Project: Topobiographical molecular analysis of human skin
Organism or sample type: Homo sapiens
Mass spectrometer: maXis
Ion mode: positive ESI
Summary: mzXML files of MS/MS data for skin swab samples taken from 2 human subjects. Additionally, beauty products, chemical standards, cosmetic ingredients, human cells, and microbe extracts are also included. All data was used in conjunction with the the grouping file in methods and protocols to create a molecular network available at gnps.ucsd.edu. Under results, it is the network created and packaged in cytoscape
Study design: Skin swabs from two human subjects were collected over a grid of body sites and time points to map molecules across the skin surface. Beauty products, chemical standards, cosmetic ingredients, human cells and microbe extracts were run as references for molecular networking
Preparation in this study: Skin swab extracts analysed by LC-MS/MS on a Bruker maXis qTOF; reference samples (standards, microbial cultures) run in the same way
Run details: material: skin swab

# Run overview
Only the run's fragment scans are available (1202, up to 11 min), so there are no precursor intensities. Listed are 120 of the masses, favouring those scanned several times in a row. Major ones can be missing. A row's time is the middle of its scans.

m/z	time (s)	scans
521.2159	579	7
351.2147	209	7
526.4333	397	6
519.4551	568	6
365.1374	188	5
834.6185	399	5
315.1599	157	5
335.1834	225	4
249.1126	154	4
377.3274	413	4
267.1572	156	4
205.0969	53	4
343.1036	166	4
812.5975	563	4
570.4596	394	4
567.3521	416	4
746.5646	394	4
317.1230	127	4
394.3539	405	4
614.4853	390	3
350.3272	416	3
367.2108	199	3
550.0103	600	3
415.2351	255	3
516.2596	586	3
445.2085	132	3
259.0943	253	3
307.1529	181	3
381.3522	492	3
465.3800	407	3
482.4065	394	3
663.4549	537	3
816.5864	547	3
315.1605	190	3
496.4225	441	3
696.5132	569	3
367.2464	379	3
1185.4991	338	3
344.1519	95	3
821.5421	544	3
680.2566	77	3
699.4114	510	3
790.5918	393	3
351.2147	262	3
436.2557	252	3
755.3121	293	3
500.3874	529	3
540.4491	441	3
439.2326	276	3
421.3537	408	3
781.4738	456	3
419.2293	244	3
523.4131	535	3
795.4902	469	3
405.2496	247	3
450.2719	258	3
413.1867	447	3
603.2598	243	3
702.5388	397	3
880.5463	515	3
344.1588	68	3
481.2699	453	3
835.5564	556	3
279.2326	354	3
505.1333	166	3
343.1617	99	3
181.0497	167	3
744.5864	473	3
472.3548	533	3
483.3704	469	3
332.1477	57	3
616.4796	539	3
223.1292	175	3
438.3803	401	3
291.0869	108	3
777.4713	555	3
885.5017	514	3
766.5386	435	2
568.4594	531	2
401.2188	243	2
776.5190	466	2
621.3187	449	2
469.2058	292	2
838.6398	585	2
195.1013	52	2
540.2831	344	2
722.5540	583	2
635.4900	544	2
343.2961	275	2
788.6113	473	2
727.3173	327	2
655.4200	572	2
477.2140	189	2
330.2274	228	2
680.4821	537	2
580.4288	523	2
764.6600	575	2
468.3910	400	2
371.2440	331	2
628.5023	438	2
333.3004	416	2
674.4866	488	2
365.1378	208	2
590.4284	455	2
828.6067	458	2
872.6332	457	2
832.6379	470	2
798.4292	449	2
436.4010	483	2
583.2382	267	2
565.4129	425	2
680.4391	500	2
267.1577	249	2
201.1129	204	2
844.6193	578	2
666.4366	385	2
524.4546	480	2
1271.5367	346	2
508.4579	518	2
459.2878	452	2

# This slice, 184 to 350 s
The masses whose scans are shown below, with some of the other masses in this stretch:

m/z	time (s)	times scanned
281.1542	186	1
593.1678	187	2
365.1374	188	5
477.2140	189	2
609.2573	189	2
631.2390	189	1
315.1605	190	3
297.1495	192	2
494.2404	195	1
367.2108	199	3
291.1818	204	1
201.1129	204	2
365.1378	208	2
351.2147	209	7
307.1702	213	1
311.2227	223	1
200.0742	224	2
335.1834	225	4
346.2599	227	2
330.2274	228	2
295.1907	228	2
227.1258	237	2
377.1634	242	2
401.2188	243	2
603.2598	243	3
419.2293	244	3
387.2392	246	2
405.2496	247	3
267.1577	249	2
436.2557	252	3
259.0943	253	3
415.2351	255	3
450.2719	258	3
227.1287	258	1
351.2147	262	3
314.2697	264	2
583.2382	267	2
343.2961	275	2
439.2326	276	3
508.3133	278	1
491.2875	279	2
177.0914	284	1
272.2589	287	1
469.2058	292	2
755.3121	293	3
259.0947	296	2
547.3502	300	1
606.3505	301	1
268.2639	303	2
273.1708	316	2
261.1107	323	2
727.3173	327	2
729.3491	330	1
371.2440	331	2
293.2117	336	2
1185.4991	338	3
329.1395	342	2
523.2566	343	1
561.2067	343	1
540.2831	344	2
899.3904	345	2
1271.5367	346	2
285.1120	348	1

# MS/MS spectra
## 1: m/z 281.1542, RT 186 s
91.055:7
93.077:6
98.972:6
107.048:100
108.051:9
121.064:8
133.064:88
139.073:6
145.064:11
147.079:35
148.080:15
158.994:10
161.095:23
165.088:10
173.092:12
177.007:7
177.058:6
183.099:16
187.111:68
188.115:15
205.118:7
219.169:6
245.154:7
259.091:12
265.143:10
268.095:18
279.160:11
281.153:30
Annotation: Fragments: 187.111 C13H15O+, 161.095 C11H13O+, 147.079 C10H11O+, 145.064 C10H9O+, 133.064 C9H9O+, 107.048 C7H7O+. Composition C19H21O2+; not identified further.

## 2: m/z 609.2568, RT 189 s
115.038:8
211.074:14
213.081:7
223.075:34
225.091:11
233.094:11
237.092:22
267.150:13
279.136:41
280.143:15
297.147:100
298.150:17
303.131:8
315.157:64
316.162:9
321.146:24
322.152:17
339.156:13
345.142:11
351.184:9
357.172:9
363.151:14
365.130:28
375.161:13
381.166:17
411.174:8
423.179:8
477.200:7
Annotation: Fragments: 315.157 C19H23O4+, 297.147 C19H21O3+, 279.136 C19H19O2+. Likely formula C30H40O13 ([M+H]+, ion C30H41O13+).

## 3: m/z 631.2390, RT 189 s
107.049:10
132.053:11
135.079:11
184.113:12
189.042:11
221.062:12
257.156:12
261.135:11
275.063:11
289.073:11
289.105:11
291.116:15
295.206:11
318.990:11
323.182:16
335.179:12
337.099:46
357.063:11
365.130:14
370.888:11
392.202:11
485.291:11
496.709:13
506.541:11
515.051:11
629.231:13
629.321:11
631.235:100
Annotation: Comes out with scan 2, and the two masses fit one molecule, C30H40O13, as [M+H]+ there and [M+Na]+ here. That would make the ion C30H40NaO13+.

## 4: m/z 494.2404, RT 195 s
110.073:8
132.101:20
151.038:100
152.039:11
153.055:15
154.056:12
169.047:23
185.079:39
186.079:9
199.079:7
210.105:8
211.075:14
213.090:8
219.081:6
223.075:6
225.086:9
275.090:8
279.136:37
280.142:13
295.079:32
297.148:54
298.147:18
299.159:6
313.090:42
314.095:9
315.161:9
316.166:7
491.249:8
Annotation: Likely formula C25H32O9 ([M+NH4]+, ion C25H36NO9+).

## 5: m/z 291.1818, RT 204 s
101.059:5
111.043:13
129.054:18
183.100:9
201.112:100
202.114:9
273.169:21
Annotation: Fragment formulas: 273.169 C14H25O5+, 201.112 C10H17O4+, 129.054 C6H9O3+, 111.043 C6H7O2+, 101.059 C5H9O2+. Likely formula C14H26O6 ([M+H]+, ion C14H27O6+). Likely class: Fatty Acyls.
Ranked candidates for C14H26O6 [M+H]+: AA-BD2 linear, O=C(CCCCC(=O)OCCCCO)OCCCCO 0.12; bis(3-hydroxybutyl) hexanedioate, CC(O)CCOC(=O)CCCCC(=O)OCCC(C)O 0.06; bis(3-hydroxy-2-methylpropyl) hexanedioate, CC(CO)COC(=O)CCCCC(=O)OCC(C)CO 0.03; other 0.79

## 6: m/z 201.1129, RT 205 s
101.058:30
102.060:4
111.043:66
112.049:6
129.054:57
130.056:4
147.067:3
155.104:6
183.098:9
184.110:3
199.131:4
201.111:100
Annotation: Assigned product ions: 155.104 C9H15O2+, 129.054 C6H9O3+, 111.043 C6H7O2+, 101.058 C5H9O2+. Composition C10H17O4+; not identified further.
Ranked candidates: 1,6-dioxacyclododecane-7,12-dione, O=C1CCCCC(=O)OCCCCO1 as [M+H]+ 0.39; 2-methyl-1,5-dioxacycloundecane-6,11-dione, CC1CCOC(=O)CCCCC(=O)O1 as [M+H]+ 0.07; 6-(2-hydroxybutoxy)-6-oxohexanoic acid, CCC(O)COC(=O)CCCCC(=O)O as [M+H-H2O]+ 0.06; 3-methyl-1,5-dioxacycloundecane-6,11-dione, CC1COC(=O)CCCCC(=O)OC1 as [M+H]+ 0.05; 2,3-dimethyl-1,4-dioxecane-5,10-dione, CC1OC(=O)CCCCC(=O)OC1C as [M+H]+ 0.04; other 0.39

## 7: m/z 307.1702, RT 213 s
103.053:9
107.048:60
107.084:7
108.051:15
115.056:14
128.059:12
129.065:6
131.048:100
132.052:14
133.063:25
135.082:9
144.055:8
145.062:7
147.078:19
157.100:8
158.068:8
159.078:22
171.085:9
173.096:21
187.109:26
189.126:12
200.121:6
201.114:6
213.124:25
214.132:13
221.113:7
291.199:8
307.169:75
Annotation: Composition C21H23O2+; not identified further.

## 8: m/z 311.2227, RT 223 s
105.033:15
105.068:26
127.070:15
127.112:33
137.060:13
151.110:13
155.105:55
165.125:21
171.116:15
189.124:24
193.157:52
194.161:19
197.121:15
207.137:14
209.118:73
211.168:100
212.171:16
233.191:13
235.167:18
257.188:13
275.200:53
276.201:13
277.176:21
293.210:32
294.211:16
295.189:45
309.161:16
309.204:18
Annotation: Fragment formulas: 211.168 C13H23O2+, 209.118 C12H17O3+, 155.105 C9H15O2+. Composition C18H31O4+; not identified further.

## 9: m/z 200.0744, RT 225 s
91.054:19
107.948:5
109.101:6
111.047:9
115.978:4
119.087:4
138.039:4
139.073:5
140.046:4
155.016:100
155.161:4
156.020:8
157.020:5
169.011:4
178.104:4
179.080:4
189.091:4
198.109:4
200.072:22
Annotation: Assigned product ions: 155.016 C7H7O2S+, 139.073 C8H11O2+, 109.101 C8H13+, 91.054 C7H7+. Composition C9H14NO2S+; not identified further.

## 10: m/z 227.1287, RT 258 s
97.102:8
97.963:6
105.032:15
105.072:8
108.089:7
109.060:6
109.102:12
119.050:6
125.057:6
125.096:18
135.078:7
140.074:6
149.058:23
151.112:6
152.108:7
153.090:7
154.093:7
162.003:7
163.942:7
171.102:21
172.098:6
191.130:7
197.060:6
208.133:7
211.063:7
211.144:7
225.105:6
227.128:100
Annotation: Composition C12H19O4+; not identified further. May be an in-source fragment.

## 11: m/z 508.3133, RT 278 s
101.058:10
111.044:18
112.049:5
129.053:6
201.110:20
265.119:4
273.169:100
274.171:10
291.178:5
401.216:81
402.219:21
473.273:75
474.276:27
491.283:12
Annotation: Peaks explained: 473.273 C24H41O9+, 273.169 C14H25O5+, 201.110 C10H17O4+. Likely formula C24H42O10 ([M+NH4]+, ion C24H46NO10+).
Ranked candidates for C24H42O10 [M+NH4]+: O=C(CCCCC(=O)OCCCCOC(=O)CCCCC(=O)OCCCCO)OCCCCO 0.41; other 0.59

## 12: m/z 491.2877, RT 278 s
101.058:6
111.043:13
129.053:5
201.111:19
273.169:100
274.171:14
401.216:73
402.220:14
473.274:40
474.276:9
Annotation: Appears at about the same time as scan 11, and the two masses fit one molecule, C24H42O10, as [M+NH4]+ there and [M+H]+ here. Losses from the precursor: H2O to 473.274. [M+H]+ of C24H42O10; best candidate, uncertain: O=C(CCCCC(=O)OCCCCOC(=O)CCCCC(=O)OCCCCO)OCCCCO. Likely class: Carboxylic acids and derivatives.
Ranked candidates for C24H42O10 [M+H]+: O=C(CCCCC(=O)OCCCCOC(=O)CCCCC(=O)OCCCCO)OCCCCO 0.64; other 0.36

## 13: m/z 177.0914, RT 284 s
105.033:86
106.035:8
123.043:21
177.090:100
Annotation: Assigned product ions: 123.043 C7H7O2+, 105.033 C7H5O+. Composition C11H13O2+; not identified further.

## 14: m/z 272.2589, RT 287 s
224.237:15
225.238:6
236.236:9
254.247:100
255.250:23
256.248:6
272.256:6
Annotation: Assigned ions: 254.247 C16H32NO+, 224.237 C15H30N+. Likely formula C16H33NO2 ([M+H]+, ion C16H34NO2+).

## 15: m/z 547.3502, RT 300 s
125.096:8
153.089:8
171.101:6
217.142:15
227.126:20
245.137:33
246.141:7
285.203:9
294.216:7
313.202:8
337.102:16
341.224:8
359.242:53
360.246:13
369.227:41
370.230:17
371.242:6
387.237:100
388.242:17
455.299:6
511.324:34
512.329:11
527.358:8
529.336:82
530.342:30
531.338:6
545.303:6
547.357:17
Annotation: Losses from the precursor: H2O to 529.336, 2 H2O to 511.324. Ion formula probably C28H51O10+.

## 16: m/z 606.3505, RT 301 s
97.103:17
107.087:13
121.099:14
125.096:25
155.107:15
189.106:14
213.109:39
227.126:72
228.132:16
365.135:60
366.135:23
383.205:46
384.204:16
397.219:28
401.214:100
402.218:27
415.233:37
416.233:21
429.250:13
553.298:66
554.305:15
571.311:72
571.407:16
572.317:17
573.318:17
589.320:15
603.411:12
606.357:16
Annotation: Composition C29H52NO12+; not identified further. Likely class: Glycerolipids.

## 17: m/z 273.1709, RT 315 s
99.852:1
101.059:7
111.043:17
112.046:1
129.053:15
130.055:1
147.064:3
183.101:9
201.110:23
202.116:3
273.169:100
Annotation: Fragment formulas: 201.110 C10H17O4+, 183.101 C10H15O3+, 129.053 C6H9O3+, 111.043 C6H7O2+. Composition C14H25O5+; not identified further.

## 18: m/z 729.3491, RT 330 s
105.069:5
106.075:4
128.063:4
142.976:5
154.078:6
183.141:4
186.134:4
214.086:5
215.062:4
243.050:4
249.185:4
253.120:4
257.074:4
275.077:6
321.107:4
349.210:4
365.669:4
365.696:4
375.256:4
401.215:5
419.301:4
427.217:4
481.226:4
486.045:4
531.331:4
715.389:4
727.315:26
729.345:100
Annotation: Ion formula probably C34H58KO14+. This ion alone may not settle the call.

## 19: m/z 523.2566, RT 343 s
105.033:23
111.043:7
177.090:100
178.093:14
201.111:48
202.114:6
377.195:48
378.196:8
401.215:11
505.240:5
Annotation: Losses from the precursor: C6H10O4 to 377.195. Ion formula probably C27H39O10+.

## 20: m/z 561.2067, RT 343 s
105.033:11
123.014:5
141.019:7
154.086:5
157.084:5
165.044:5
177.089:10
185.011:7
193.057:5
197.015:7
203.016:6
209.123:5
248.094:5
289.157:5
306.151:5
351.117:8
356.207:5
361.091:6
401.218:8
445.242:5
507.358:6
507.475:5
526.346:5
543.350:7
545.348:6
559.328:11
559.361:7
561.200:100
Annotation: Ion formula probably C27H38KO10+. This ion alone may not settle the call.

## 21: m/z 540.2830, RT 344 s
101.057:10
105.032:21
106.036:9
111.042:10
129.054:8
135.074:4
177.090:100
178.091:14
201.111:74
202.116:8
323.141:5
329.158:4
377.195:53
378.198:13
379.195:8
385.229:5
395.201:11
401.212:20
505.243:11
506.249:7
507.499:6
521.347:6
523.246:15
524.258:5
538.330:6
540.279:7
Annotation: Likely formula C27H38O10 ([M+NH4]+, ion C27H42NO10+).

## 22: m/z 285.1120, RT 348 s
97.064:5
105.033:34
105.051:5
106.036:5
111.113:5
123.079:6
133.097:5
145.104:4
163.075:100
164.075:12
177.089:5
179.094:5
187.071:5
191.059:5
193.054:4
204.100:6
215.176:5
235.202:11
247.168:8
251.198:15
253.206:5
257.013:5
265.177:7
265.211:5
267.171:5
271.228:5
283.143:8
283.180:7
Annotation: Likely formula C17H16O4 ([M+H]+, ion C17H17O4+). Likely class: Benzene and substituted derivatives.
Ranked candidates for C17H16O4 [M+H]+: CC(COC(=O)c1ccccc1)OC(=O)c1ccccc1 0.50; 3-benzoyloxypropyl benzoate, O=C(OCCCOC(=O)c1ccccc1)c1ccccc1 0.19; other 0.31

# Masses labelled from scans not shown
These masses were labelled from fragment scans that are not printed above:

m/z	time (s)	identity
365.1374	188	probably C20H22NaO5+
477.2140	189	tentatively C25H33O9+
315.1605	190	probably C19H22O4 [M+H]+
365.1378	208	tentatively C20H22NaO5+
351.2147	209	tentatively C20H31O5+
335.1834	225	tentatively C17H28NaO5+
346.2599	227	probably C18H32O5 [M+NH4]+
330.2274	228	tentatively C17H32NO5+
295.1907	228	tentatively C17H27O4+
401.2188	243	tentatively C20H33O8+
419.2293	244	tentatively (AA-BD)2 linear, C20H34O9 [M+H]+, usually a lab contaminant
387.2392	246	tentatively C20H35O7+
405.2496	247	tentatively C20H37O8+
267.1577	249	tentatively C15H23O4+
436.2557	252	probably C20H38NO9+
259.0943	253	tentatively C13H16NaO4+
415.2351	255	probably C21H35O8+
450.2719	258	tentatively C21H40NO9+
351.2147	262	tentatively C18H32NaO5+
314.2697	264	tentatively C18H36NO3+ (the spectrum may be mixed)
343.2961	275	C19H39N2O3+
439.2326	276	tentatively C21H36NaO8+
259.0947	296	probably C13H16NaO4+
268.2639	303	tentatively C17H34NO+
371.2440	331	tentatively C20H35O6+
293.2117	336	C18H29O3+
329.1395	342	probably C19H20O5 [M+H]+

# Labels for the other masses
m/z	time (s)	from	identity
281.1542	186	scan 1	C19H21O2+
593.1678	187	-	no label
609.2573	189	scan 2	probably C30H40O13 [M+H]+
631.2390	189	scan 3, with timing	probably [M+Na]+ of the molecule that gives 609.2573 (C30H40O13)
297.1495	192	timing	probably [M+H-H2O]+ of the molecule that gives 315.1605 (C19H22O4)
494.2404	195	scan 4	probably C25H32O9 [M+NH4]+
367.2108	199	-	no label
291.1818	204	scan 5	probably C14H26O6 [M+H]+
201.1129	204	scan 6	C10H17O4+
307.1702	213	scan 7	C21H23O2+
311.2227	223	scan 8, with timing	probably [M+H-H2O]+ of the molecule that gives 346.2599 (C18H32O5)
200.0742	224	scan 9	C9H14NO2S+
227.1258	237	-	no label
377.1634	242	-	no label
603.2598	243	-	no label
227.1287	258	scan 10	probably C12H19O4+
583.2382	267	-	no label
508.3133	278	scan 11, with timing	probably [M+NH4]+ of the molecule that gives 491.2875 (C24H42O10), usually a lab contaminant
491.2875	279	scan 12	tentatively O=C(CCCCC(=O)OCCCCOC(=O)CCCCC(=O)OCCCCO)OCCCCO, C24H42O10 [M+H]+, usually a lab contaminant
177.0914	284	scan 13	C11H13O2+
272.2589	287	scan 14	probably C16H33NO2 [M+H]+
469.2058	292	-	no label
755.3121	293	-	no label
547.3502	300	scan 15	tentatively C28H51O10+
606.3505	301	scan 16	C29H52NO12+
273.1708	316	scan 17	C14H25O5+
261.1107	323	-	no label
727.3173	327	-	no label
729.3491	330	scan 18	tentatively C34H58KO14+
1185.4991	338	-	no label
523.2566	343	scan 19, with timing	probably [M+H]+ of the molecule that gives 540.2831 (C27H38O10)
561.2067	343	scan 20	tentatively C27H38KO10+
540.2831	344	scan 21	probably C27H38O10 [M+NH4]+
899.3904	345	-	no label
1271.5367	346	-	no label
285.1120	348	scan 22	probably C17H16O4 [M+H]+

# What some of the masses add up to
- At 189 s, 2 masses probably come from one molecule, C30H40O13: 609.2573 [M+H]+ and 631.2390 [M+Na]+.
- At 190 s, 2 masses probably come from one molecule, C19H22O4: 315.1605 [M+H]+ and 297.1495 [M+H-H2O]+.
- At 227 s, 2 masses probably come from one molecule, C18H32O5: 346.2599 [M+NH4]+ and 311.2227 [M+H-H2O]+.
- At 279 s, 2 masses probably come from one molecule, tentatively O=C(CCCCC(=O)OCCCCOC(=O)CCCCC(=O)OCCCCO)OCCCCO (C24H42O10), usually a lab contaminant: 491.2875 [M+H]+ and 508.3133 [M+NH4]+.
- At 344 s, 2 masses probably come from one molecule, C27H38O10: 540.2831 [M+NH4]+ and 523.2566 [M+H]+.